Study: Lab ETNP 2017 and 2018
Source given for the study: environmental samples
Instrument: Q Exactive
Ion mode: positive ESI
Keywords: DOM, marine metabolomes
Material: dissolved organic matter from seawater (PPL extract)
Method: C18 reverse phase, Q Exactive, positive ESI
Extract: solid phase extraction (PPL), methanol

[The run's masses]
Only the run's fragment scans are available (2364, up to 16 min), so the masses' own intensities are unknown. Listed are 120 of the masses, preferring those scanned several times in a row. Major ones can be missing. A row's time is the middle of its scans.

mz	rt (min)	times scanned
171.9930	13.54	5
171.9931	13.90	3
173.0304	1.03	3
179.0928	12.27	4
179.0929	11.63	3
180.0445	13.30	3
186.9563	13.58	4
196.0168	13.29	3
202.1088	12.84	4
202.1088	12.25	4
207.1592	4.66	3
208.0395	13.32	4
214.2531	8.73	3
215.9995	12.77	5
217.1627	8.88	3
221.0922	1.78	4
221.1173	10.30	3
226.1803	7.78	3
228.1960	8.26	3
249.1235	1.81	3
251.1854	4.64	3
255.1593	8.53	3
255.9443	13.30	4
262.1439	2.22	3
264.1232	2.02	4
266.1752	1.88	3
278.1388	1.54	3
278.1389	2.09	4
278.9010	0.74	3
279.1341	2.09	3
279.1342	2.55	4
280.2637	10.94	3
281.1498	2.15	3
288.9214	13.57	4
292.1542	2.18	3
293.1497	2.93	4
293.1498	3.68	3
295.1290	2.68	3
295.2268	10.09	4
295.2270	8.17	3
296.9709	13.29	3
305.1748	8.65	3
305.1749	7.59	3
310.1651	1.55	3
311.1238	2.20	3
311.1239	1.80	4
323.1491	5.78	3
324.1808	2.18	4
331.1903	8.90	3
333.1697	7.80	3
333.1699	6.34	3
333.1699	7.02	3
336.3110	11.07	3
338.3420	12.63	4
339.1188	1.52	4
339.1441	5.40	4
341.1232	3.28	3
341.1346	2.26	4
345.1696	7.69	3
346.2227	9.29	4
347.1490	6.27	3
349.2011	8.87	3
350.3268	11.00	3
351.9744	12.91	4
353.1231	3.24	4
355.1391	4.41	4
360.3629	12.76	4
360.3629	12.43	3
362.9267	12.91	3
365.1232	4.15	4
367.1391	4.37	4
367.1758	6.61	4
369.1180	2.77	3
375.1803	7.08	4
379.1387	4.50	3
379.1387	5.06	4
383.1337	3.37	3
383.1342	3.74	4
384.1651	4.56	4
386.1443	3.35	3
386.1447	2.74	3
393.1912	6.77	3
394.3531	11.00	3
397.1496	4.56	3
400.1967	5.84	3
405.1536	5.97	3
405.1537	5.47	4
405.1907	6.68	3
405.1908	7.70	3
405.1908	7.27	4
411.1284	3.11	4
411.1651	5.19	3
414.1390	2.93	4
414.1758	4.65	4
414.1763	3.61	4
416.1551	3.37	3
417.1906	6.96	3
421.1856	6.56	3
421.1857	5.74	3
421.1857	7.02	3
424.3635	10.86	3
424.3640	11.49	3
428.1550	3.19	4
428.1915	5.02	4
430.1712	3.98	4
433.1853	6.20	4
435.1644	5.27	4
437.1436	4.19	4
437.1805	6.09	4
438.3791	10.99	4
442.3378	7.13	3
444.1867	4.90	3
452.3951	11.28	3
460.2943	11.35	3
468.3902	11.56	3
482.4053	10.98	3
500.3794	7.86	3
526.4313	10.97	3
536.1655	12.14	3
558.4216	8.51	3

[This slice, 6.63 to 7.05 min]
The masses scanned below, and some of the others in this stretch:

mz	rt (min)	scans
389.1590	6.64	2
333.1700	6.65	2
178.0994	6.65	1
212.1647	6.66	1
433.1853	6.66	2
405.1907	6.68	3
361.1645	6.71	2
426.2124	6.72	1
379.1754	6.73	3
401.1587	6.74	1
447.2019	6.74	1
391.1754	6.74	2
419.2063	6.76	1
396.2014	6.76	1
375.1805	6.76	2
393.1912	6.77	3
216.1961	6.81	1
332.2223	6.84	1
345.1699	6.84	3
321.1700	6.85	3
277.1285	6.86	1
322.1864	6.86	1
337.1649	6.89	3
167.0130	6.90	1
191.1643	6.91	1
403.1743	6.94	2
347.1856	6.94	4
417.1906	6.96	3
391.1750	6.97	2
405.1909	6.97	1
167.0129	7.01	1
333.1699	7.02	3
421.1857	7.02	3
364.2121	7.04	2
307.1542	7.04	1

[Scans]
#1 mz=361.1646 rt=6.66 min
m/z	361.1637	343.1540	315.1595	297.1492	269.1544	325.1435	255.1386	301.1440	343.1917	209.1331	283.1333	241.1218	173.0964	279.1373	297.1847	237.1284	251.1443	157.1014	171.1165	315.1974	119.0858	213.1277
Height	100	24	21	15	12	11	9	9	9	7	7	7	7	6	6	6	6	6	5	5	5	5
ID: Composition C20H25O6+; not identified further. (p = 1.00).
Peak assignments:
  119.0858 = C9H11+
  157.1014 = C12H13+
  171.1165 = C13H15+
  173.0964 = C12H13O+
  209.1331 = C16H17+
  213.1277 = C15H17O+
  237.1284 = C17H17O+
  241.1218 = C16H17O2+
  251.1443 = C18H19O+
  255.1386 = C17H19O2+
  269.1544 = C18H21O2+ (C2H4O4 lost)
  279.1373 = C19H19O2+
  283.1333 = C18H19O3+ (C2H6O3 lost)
  297.1492 = C19H21O3+ (CH2O2 + H2O lost)
  301.1440 = C18H21O4+ (C2H4O2 lost)
  315.1595 = C19H23O4+ (CH2O2 lost)
  325.1435 = C20H21O4+ (2 H2O lost)
  343.1540 = C20H23O5+ (H2O lost)
  361.1637 = precursor

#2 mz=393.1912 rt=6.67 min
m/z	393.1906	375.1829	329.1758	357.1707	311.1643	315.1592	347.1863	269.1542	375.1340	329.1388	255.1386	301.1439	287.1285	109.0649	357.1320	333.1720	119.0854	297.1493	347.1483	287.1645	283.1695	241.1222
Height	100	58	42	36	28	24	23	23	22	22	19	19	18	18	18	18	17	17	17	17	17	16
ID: Likely formula C21H28O7 ([M+H]+, ion C21H29O7+). (p = 0.87). Class: Prenol lipids.
Peak assignments:
  109.0649 = C7H9O+
  119.0854 = C9H11+
  241.1222 = C16H17O2+
  255.1386 = C17H19O2+
  269.1542 = C18H21O2+
  283.1695 = C19H23O2+
  287.1285 = C17H19O4+
  287.1645 = C18H23O3+
  297.1493 = C19H21O3+
  301.1439 = C18H21O4+ (C3H8O3 lost)
  311.1643 = C20H23O3+
  315.1592 = C19H23O4+ (C2H6O3 lost)
  329.1388 = C19H21O5+
  329.1758 = C20H25O4+ (CH2O2 + H2O lost)
  347.1483 = C19H23O6+ (C2H6O lost)
  347.1863 = C20H27O5+ (CH2O2 lost)
  357.1707 = C21H25O5+ (2 H2O lost)
  393.1906 = precursor

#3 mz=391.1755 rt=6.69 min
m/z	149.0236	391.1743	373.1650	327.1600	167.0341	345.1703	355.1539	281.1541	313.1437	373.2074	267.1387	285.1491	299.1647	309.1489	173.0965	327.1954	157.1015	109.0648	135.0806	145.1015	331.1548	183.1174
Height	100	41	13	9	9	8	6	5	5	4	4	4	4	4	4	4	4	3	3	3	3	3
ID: Composition C21H27O7+; not identified further. (p = 0.99).
Peak assignments:
  149.0236 = C8H5O3+
  167.0341 = C8H7O4+
  267.1387 = C18H19O2+
  281.1541 = C19H21O2+
  285.1491 = C18H21O3+
  299.1647 = C19H23O3+ (C2H4O4 lost)
  313.1437 = C19H21O4+ (C2H6O3 lost)
  327.1600 = C20H23O4+ (CH2O2 + H2O lost)
  345.1703 = C20H25O5+ (CH2O2 lost)
  355.1539 = C21H23O5+ (2 H2O lost)
  373.1650 = C21H25O6+ (H2O lost)
  391.1743 = precursor

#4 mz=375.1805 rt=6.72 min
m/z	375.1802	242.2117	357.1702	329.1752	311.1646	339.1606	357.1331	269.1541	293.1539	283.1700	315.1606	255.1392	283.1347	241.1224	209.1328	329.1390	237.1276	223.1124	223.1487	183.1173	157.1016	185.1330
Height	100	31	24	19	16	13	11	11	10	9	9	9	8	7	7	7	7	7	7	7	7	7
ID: Elutes with scan 2, and together they fit one molecule, C21H28O7, as [M+H]+ there and [M+H-H2O]+ here. The ion is then C21H27O6+.
Peak assignments:
  157.1016 = C12H13+
  183.1173 = C14H15+
  185.1330 = C14H17+
  209.1328 = C16H17+
  223.1124 = C16H15O+
  223.1487 = C17H19+
  237.1276 = C17H17O+
  241.1224 = C16H17O2+
  255.1392 = C17H19O2+
  269.1541 = C18H21O2+
  283.1700 = C19H23O2+ (C2H4O4 lost)
  293.1539 = C20H21O2+
  311.1646 = C20H23O3+ (CH2O2 + H2O lost)
  329.1390 = C19H21O5+ (C2H6O lost)
  329.1752 = C20H25O4+ (CH2O2 lost)
  357.1702 = C21H25O5+ (H2O lost)
  375.1802 = precursor

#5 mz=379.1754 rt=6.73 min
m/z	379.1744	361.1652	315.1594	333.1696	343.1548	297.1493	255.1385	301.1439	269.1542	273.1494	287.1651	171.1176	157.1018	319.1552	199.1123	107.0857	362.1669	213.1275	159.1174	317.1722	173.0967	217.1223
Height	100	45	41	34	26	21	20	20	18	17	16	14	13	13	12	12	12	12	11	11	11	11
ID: Composition C20H27O7+; not identified further. (p = 1.00).
Peak assignments:
  107.0857 = C8H11+
  157.1018 = C12H13+
  159.1174 = C12H15+
  171.1176 = C13H15+
  173.0967 = C12H13O+
  199.1123 = C14H15O+
  213.1275 = C15H17O+
  217.1223 = C14H17O2+
  255.1385 = C17H19O2+
  269.1542 = C18H21O2+
  273.1494 = C17H21O3+
  287.1651 = C18H23O3+ (C2H4O4 lost)
  297.1493 = C19H21O3+
  301.1439 = C18H21O4+ (C2H6O3 lost)
  315.1594 = C19H23O4+ (CH2O2 + H2O lost)
  319.1552 = C18H23O5+ (C2H4O2 lost)
  333.1696 = C19H25O5+ (CH2O2 lost)
  343.1548 = C20H23O5+ (2 H2O lost)
  361.1652 = C20H25O6+ (H2O lost)
  379.1744 = precursor

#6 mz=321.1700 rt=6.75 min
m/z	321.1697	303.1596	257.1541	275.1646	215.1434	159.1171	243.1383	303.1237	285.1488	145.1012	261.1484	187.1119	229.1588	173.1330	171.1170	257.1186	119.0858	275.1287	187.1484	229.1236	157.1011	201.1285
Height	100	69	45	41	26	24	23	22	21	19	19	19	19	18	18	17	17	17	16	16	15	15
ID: Composition C18H25O5+; not identified further. (p = 1.00).
Peak assignments:
  119.0858 = C9H11+
  145.1012 = C11H13+
  157.1011 = C12H13+
  159.1171 = C12H15+
  171.1170 = C13H15+
  173.1330 = C13H17+
  187.1119 = C13H15O+
  187.1484 = C14H19+
  201.1285 = C14H17O+
  215.1434 = C15H19O+
  229.1588 = C16H21O+ (C2H4O4 lost)
  243.1383 = C16H19O2+ (C2H6O3 lost)
  257.1541 = C17H21O2+ (CH2O2 + H2O lost)
  261.1484 = C16H21O3+ (C2H4O2 lost)
  275.1287 = C16H19O4+ (C2H6O lost)
  275.1646 = C17H23O3+ (CH2O2 lost)
  285.1488 = C18H21O3+ (2 H2O lost)
  303.1596 = C18H23O4+ (H2O lost)
  321.1697 = precursor

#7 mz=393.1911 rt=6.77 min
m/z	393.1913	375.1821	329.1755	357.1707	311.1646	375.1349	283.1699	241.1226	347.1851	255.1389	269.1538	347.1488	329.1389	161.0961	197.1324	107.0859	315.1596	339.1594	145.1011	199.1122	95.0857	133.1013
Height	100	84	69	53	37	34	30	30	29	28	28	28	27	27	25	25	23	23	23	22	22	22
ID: Likely formula C21H28O7 ([M+H]+, ion C21H29O7+). (p = 0.89). Class: Prenol lipids.
Peak assignments:
  95.0857 = C7H11+
  107.0859 = C8H11+
  133.1013 = C10H13+
  145.1011 = C11H13+
  161.0961 = C11H13O+
  197.1324 = C15H17+
  199.1122 = C14H15O+
  241.1226 = C16H17O2+
  255.1389 = C17H19O2+
  269.1538 = C18H21O2+
  283.1699 = C19H23O2+
  311.1646 = C20H23O3+
  315.1596 = C19H23O4+ (C2H6O3 lost)
  329.1389 = C19H21O5+
  329.1755 = C20H25O4+ (CH2O2 + H2O lost)
  339.1594 = C21H23O4+ (3 H2O lost)
  347.1488 = C19H23O6+ (C2H6O lost)
  347.1851 = C20H27O5+ (CH2O2 lost)
  357.1707 = C21H25O5+ (2 H2O lost)
  393.1913 = precursor

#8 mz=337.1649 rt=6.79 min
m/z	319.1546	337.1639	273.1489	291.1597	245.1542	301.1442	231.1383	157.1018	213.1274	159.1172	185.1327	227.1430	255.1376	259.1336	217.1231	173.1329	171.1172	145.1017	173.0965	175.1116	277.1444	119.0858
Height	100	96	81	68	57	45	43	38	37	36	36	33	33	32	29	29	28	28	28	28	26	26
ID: Likely formula C18H24O6 ([M+H]+, ion C18H25O6+). (p = 0.98).
Peak assignments:
  119.0858 = C9H11+
  145.1017 = C11H13+
  157.1018 = C12H13+
  159.1172 = C12H15+
  171.1172 = C13H15+
  173.0965 = C12H13O+
  173.1329 = C13H17+
  175.1116 = C12H15O+
  185.1327 = C14H17+
  213.1274 = C15H17O+
  217.1231 = C14H17O2+
  227.1430 = C16H19O+
  231.1383 = C15H19O2+
  245.1542 = C16H21O2+ (C2H4O4 lost)
  255.1376 = C17H19O2+
  259.1336 = C16H19O3+ (C2H6O3 lost)
  273.1489 = C17H21O3+ (CH2O2 + H2O lost)
  277.1444 = C16H21O4+ (C2H4O2 lost)
  291.1597 = C17H23O4+ (CH2O2 lost)
  301.1442 = C18H21O4+ (2 H2O lost)
  319.1546 = C18H23O5+ (H2O lost)
  337.1639 = precursor

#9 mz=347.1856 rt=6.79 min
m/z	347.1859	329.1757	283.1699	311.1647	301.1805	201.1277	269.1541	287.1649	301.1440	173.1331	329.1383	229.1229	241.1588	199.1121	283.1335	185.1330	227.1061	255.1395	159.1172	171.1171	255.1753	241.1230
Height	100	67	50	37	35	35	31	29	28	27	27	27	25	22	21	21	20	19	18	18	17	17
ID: Composition C20H27O5+; not identified further. (p = 1.00).
Peak assignments:
  159.1172 = C12H15+
  171.1171 = C13H15+
  173.1331 = C13H17+
  185.1330 = C14H17+
  199.1121 = C14H15O+
  201.1277 = C14H17O+
  227.1061 = C15H15O2+
  229.1229 = C15H17O2+
  241.1230 = C16H17O2+
  241.1588 = C17H21O+
  255.1753 = C18H23O+ (C2H4O4 lost)
  269.1541 = C18H21O2+ (C2H6O3 lost)
  283.1335 = C18H19O3+
  283.1699 = C19H23O2+ (CH2O2 + H2O lost)
  287.1649 = C18H23O3+ (C2H4O2 lost)
  301.1440 = C18H21O4+ (C2H6O lost)
  301.1805 = C19H25O3+ (CH2O2 lost)
  311.1647 = C20H23O3+ (2 H2O lost)
  329.1757 = C20H25O4+ (H2O lost)
  347.1859 = precursor

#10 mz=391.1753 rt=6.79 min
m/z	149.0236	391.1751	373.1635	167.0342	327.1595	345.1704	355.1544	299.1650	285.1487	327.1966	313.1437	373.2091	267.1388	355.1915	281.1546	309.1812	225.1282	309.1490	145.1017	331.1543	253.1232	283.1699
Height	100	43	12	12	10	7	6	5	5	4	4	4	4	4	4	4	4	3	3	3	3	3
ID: Likely formula C21H26O7 ([M+H]+, ion C21H27O7+). (p = 0.82).
Peak assignments:
  149.0236 = C8H5O3+
  167.0342 = C8H7O4+
  285.1487 = C18H21O3+
  299.1650 = C19H23O3+ (C2H4O4 lost)
  313.1437 = C19H21O4+ (C2H6O3 lost)
  327.1595 = C20H23O4+ (CH2O2 + H2O lost)
  345.1704 = C20H25O5+ (CH2O2 lost)
  355.1544 = C21H23O5+ (2 H2O lost)
  391.1751 = precursor

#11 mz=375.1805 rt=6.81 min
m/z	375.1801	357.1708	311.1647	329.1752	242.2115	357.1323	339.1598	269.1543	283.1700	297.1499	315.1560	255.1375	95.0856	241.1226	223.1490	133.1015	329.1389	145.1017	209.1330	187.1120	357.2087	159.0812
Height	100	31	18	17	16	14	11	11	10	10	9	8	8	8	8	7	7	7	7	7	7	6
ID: Appears at about the same time as scan 2, and the two masses fit one molecule, C21H28O7, as [M+H]+ there and [M+H-H2O]+ here. So this ion is probably C21H27O6+.
Peak assignments:
  95.0856 = C7H11+
  133.1015 = C10H13+
  145.1017 = C11H13+
  159.0812 = C11H11O+
  187.1120 = C13H15O+
  209.1330 = C16H17+
  223.1490 = C17H19+
  241.1226 = C16H17O2+
  255.1375 = C17H19O2+
  269.1543 = C18H21O2+
  283.1700 = C19H23O2+ (C2H4O4 lost)
  311.1647 = C20H23O3+ (CH2O2 + H2O lost)
  329.1389 = C19H21O5+ (C2H6O lost)
  329.1752 = C20H25O4+ (CH2O2 lost)
  339.1598 = C21H23O4+ (2 H2O lost)
  357.1708 = C21H25O5+ (H2O lost)
  375.1801 = precursor

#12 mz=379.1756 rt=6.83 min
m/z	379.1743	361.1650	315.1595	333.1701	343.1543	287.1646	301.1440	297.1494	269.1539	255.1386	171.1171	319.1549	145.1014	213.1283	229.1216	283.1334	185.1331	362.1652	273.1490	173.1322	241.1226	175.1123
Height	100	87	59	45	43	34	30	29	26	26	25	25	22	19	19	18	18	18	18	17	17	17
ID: Likely formula C20H26O7 ([M+H]+, ion C20H27O7+). (p = 0.92).
Peak assignments:
  145.1014 = C11H13+
  171.1171 = C13H15+
  173.1322 = C13H17+
  175.1123 = C12H15O+
  185.1331 = C14H17+
  213.1283 = C15H17O+
  229.1216 = C15H17O2+
  241.1226 = C16H17O2+
  255.1386 = C17H19O2+
  269.1539 = C18H21O2+
  273.1490 = C17H21O3+
  283.1334 = C18H19O3+
  287.1646 = C18H23O3+ (C2H4O4 lost)
  297.1494 = C19H21O3+
  301.1440 = C18H21O4+ (C2H6O3 lost)
  315.1595 = C19H23O4+ (CH2O2 + H2O lost)
  319.1549 = C18H23O5+ (C2H4O2 lost)
  333.1701 = C19H25O5+ (CH2O2 lost)
  343.1543 = C20H23O5+ (2 H2O lost)
  361.1650 = C20H25O6+ (H2O lost)
  379.1743 = precursor

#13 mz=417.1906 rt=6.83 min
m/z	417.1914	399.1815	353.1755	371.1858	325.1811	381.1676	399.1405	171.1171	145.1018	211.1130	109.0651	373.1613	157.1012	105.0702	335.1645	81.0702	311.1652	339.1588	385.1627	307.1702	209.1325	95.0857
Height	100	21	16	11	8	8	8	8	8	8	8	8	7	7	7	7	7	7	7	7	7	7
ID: Likely formula C23H28O7 ([M+H]+, ion C23H29O7+). (p = 0.72).
Peak assignments:
  81.0702 = C6H9+
  95.0857 = C7H11+
  105.0702 = C8H9+
  109.0651 = C7H9O+
  145.1018 = C11H13+
  157.1012 = C12H13+
  171.1171 = C13H15+
  209.1325 = C16H17+
  307.1702 = C21H23O2+
  311.1652 = C20H23O3+
  325.1811 = C21H25O3+ (C2H4O4 lost)
  335.1645 = C22H23O3+
  339.1588 = C21H23O4+ (C2H6O3 lost)
  353.1755 = C22H25O4+ (CH2O2 + H2O lost)
  371.1858 = C22H27O5+ (CH2O2 lost)
  399.1815 = C23H27O6+ (H2O lost)
  417.1914 = precursor

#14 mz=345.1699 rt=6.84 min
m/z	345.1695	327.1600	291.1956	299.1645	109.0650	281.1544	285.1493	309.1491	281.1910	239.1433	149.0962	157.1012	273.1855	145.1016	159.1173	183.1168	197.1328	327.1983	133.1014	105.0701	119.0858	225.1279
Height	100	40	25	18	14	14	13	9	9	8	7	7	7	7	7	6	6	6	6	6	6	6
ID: Composition C20H25O5+; not identified further. (p = 1.00).
Peak assignments:
  105.0701 = C8H9+
  109.0650 = C7H9O+
  119.0858 = C9H11+
  133.1014 = C10H13+
  145.1016 = C11H13+
  149.0962 = C10H13O+
  157.1012 = C12H13+
  159.1173 = C12H15+
  183.1168 = C14H15+
  197.1328 = C15H17+
  225.1279 = C16H17O+
  239.1433 = C17H19O+
  273.1855 = C18H25O2+ (C2O3 lost)
  281.1544 = C19H21O2+ (CH2O2 + H2O lost)
  285.1493 = C18H21O3+ (C2H4O2 lost)
  299.1645 = C19H23O3+ (CH2O2 lost)
  309.1491 = C20H21O3+ (2 H2O lost)
  327.1600 = C20H23O4+ (H2O lost)
  345.1695 = precursor

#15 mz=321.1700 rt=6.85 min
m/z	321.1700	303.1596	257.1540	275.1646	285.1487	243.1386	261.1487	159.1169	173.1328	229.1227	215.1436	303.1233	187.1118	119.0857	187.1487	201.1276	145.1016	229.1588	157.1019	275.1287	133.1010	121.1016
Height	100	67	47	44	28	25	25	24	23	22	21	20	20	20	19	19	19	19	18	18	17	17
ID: Composition C18H25O5+; not identified further. (p = 1.00).
Peak assignments:
  119.0857 = C9H11+
  121.1016 = C9H13+
  133.1010 = C10H13+
  145.1016 = C11H13+
  157.1019 = C12H13+
  159.1169 = C12H15+
  173.1328 = C13H17+
  187.1118 = C13H15O+
  187.1487 = C14H19+
  201.1276 = C14H17O+
  215.1436 = C15H19O+
  229.1227 = C15H17O2+ (C3H8O3 lost)
  229.1588 = C16H21O+ (C2H4O4 lost)
  243.1386 = C16H19O2+ (C2H6O3 lost)
  257.1540 = C17H21O2+ (CH2O2 + H2O lost)
  261.1487 = C16H21O3+ (C2H4O2 lost)
  275.1287 = C16H19O4+ (C2H6O lost)
  275.1646 = C17H23O3+ (CH2O2 lost)
  285.1487 = C18H21O3+ (2 H2O lost)
  303.1596 = C18H23O4+ (H2O lost)
  321.1700 = precursor

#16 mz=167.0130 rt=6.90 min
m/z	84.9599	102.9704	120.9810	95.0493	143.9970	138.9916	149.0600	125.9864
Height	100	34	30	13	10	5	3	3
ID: Likely inorganic or metal-containing ion. (p = 0.80)

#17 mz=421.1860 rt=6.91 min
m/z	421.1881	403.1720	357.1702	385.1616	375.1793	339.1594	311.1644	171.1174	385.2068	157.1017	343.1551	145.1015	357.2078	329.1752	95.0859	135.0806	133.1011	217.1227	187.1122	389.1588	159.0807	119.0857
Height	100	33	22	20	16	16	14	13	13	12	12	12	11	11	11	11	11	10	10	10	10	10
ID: Likely formula C22H28O8 ([M+H]+, ion C22H29O8+). (p = 0.85).
Chance of each structure for C22H28O8 [M+H]+:
  CC1CC12C(=O)C1=C(C(=O)C2O)C2(C)CCCC(C)(CC(=O)O)C2C(O)C1OC=O: 0.10
  none of these: 0.90
Peak assignments:
  95.0859 = C7H11+
  119.0857 = C9H11+
  133.1011 = C10H13+
  135.0806 = C9H11O+
  145.1015 = C11H13+
  157.1017 = C12H13+
  159.0807 = C11H11O+
  171.1174 = C13H15+
  187.1122 = C13H15O+
  217.1227 = C14H17O2+
  311.1644 = C20H23O3+
  329.1752 = C20H25O4+ (C2H4O4 lost)
  339.1594 = C21H23O4+
  343.1551 = C20H23O5+ (C2H6O3 lost)
  357.1702 = C21H25O5+ (CH2O2 + H2O lost)
  389.1588 = C21H25O7+ (CH4O lost)
  421.1881 = precursor

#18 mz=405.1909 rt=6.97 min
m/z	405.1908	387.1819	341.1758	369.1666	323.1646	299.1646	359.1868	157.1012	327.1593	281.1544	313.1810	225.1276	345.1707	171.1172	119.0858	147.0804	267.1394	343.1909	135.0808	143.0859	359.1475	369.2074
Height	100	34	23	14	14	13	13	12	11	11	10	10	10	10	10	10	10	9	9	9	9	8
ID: Likely formula C22H28O7 ([M+H]+, ion C22H29O7+). (p = 0.82).
Peak assignments:
  119.0858 = C9H11+
  135.0808 = C9H11O+
  143.0859 = C11H11+
  147.0804 = C10H11O+
  157.1012 = C12H13+
  171.1172 = C13H15+
  225.1276 = C16H17O+
  281.1544 = C19H21O2+
  299.1646 = C19H23O3+
  313.1810 = C20H25O3+ (C2H4O4 lost)
  323.1646 = C21H23O3+
  327.1593 = C20H23O4+ (C2H6O3 lost)
  341.1758 = C21H25O4+ (CH2O2 + H2O lost)
  343.1909 = C21H27O4+ (CH2O3 lost)
  345.1707 = C20H25O5+ (C2H4O2 lost)
  359.1868 = C21H27O5+ (CH2O2 lost)
  405.1908 = precursor

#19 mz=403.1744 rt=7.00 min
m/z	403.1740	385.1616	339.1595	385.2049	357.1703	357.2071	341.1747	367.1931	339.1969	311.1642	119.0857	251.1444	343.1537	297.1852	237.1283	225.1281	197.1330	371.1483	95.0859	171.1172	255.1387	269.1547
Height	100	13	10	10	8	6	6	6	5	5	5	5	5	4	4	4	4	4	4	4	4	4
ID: Comes out with scan 17, and together they fit one molecule, C22H28O8, as [M+H]+ there and [M+H-H2O]+ here. So this ion is probably C22H27O7+.
Peak assignments:
  95.0859 = C7H11+
  119.0857 = C9H11+
  171.1172 = C13H15+
  197.1330 = C15H17+
  225.1281 = C16H17O+
  237.1283 = C17H17O+
  255.1387 = C17H19O2+
  269.1547 = C18H21O2+
  297.1852 = C20H25O2+
  311.1642 = C20H23O3+ (C2H4O4 lost)
  339.1595 = C21H23O4+ (CH2O2 + H2O lost)
  341.1747 = C21H25O4+ (CH2O3 lost)
  343.1537 = C20H23O5+ (C2H4O2 lost)
  357.1703 = C21H25O5+ (CH2O2 lost)
  371.1483 = C21H23O6+ (CH4O lost)
  403.1740 = precursor

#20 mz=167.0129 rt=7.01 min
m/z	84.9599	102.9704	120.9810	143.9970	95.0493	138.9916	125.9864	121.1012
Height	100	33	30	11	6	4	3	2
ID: Likely inorganic or metal-containing ion. (p = 0.80)

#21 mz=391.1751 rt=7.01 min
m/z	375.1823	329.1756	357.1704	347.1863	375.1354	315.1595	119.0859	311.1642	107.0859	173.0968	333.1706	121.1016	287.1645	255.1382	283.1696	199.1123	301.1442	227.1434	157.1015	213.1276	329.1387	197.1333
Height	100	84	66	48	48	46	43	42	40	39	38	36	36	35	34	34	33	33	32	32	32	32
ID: Composition C21H27O7+; not identified further. (p = 0.96).
Peak assignments:
  107.0859 = C8H11+
  119.0859 = C9H11+
  121.1016 = C9H13+
  157.1015 = C12H13+
  173.0968 = C12H13O+
  197.1333 = C15H17+
  199.1123 = C14H15O+
  213.1276 = C15H17O+
  227.1434 = C16H19O+
  255.1382 = C17H19O2+
  283.1696 = C19H23O2+
  287.1645 = C18H23O3+
  301.1442 = C18H21O4+ (C3H6O3 lost)
  311.1642 = C20H23O3+ (CH4O4 lost)
  315.1595 = C19H23O4+ (C2H4O3 lost)
  329.1387 = C19H21O5+ (C2H6O2 lost)
  329.1756 = C20H25O4+ (CH2O3 lost)
  333.1706 = C19H25O5+ (C2H2O2 lost)
  347.1863 = C20H27O5+ (CO2 lost)

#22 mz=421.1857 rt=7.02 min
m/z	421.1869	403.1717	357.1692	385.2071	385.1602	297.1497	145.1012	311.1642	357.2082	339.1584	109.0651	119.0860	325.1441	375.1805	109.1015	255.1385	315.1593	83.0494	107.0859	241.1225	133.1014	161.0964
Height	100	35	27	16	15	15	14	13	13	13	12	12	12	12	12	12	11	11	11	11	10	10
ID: Likely formula C22H28O8 ([M+H]+, ion C22H29O8+). (p = 0.84).
Chance of each structure for C22H28O8 [M+H]+:
  CC(=O)OC1C(=O)OC2CC3C(C)=CC(=O)C(O)C3(C)C3C4OCC23C1C(C)C4O (in silico): 0.08
  COC1=CC(C)C2CC3OC(O)CC4C(C)=C(OC)C(=O)C(C2(C(=O)O)C1=O)C34C (in silico): 0.03
  none of these: 0.89
Peak assignments:
  83.0494 = C5H7O+
  107.0859 = C8H11+
  109.0651 = C7H9O+
  109.1015 = C8H13+
  119.0860 = C9H11+
  133.1014 = C10H13+
  145.1012 = C11H13+
  161.0964 = C11H13O+
  241.1225 = C16H17O2+
  255.1385 = C17H19O2+
  297.1497 = C19H21O3+
  311.1642 = C20H23O3+
  315.1593 = C19H23O4+
  325.1441 = C20H21O4+
  339.1584 = C21H23O4+
  357.1692 = C21H25O5+ (CH2O2 + H2O lost)
  375.1805 = C21H27O6+ (CH2O2 lost)
  421.1869 = precursor

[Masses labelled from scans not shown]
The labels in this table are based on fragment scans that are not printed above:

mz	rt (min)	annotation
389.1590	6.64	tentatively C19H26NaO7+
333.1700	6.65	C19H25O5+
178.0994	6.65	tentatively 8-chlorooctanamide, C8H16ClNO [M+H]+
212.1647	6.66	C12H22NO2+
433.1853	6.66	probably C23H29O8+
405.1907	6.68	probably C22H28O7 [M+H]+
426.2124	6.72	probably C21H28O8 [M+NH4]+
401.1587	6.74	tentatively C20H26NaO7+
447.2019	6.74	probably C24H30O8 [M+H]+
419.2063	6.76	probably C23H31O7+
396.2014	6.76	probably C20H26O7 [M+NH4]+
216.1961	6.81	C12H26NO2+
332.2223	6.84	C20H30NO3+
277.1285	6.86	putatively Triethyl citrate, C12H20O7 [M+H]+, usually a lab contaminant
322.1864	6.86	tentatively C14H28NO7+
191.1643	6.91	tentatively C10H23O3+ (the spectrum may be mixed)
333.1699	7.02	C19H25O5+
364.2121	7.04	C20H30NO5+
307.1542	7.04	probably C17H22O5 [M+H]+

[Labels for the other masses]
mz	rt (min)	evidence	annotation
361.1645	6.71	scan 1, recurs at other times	C20H25O6+ (perhaps background, or a peak's tail)
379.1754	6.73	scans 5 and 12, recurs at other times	probably C20H26O7 [M+H]+ (perhaps background, or a peak's tail)
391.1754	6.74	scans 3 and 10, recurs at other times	probably C21H26O7 [M+H]+ (perhaps background, or a peak's tail)
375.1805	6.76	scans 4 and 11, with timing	probably [M+H-H2O]+ of the molecule that gives 393.1912 (C21H28O7)
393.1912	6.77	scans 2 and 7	probably C21H28O7 [M+H]+
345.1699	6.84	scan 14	C20H25O5+
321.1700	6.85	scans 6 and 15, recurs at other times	C18H25O5+ (perhaps background, or a peak's tail)
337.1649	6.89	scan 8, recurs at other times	probably C18H24O6 [M+H]+ (perhaps background, or a peak's tail)
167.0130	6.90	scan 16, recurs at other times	probably an inorganic or metal-containing ion (perhaps background, or a peak's tail)
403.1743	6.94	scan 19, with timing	probably [M+H-H2O]+ of the molecule that gives 421.1857 (C22H28O8)
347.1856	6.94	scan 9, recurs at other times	C20H27O5+ (perhaps background, or a peak's tail)
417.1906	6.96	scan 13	probably C23H28O7 [M+H]+
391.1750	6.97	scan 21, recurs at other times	C21H27O7+ (perhaps background, or a peak's tail)
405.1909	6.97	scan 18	probably C22H28O7 [M+H]+
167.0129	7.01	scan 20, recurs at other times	probably an inorganic or metal-containing ion (perhaps background, or a peak's tail)
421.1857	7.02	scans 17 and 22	probably C22H28O8 [M+H]+

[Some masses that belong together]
- At 6.77 min, 2 masses probably come from one molecule, C21H28O7: 393.1912 [M+H]+ and 375.1805 [M+H-H2O]+.
- At 7.02 min, 2 masses probably come from one molecule, C22H28O8: 421.1857 [M+H]+ and 403.1743 [M+H-H2O]+.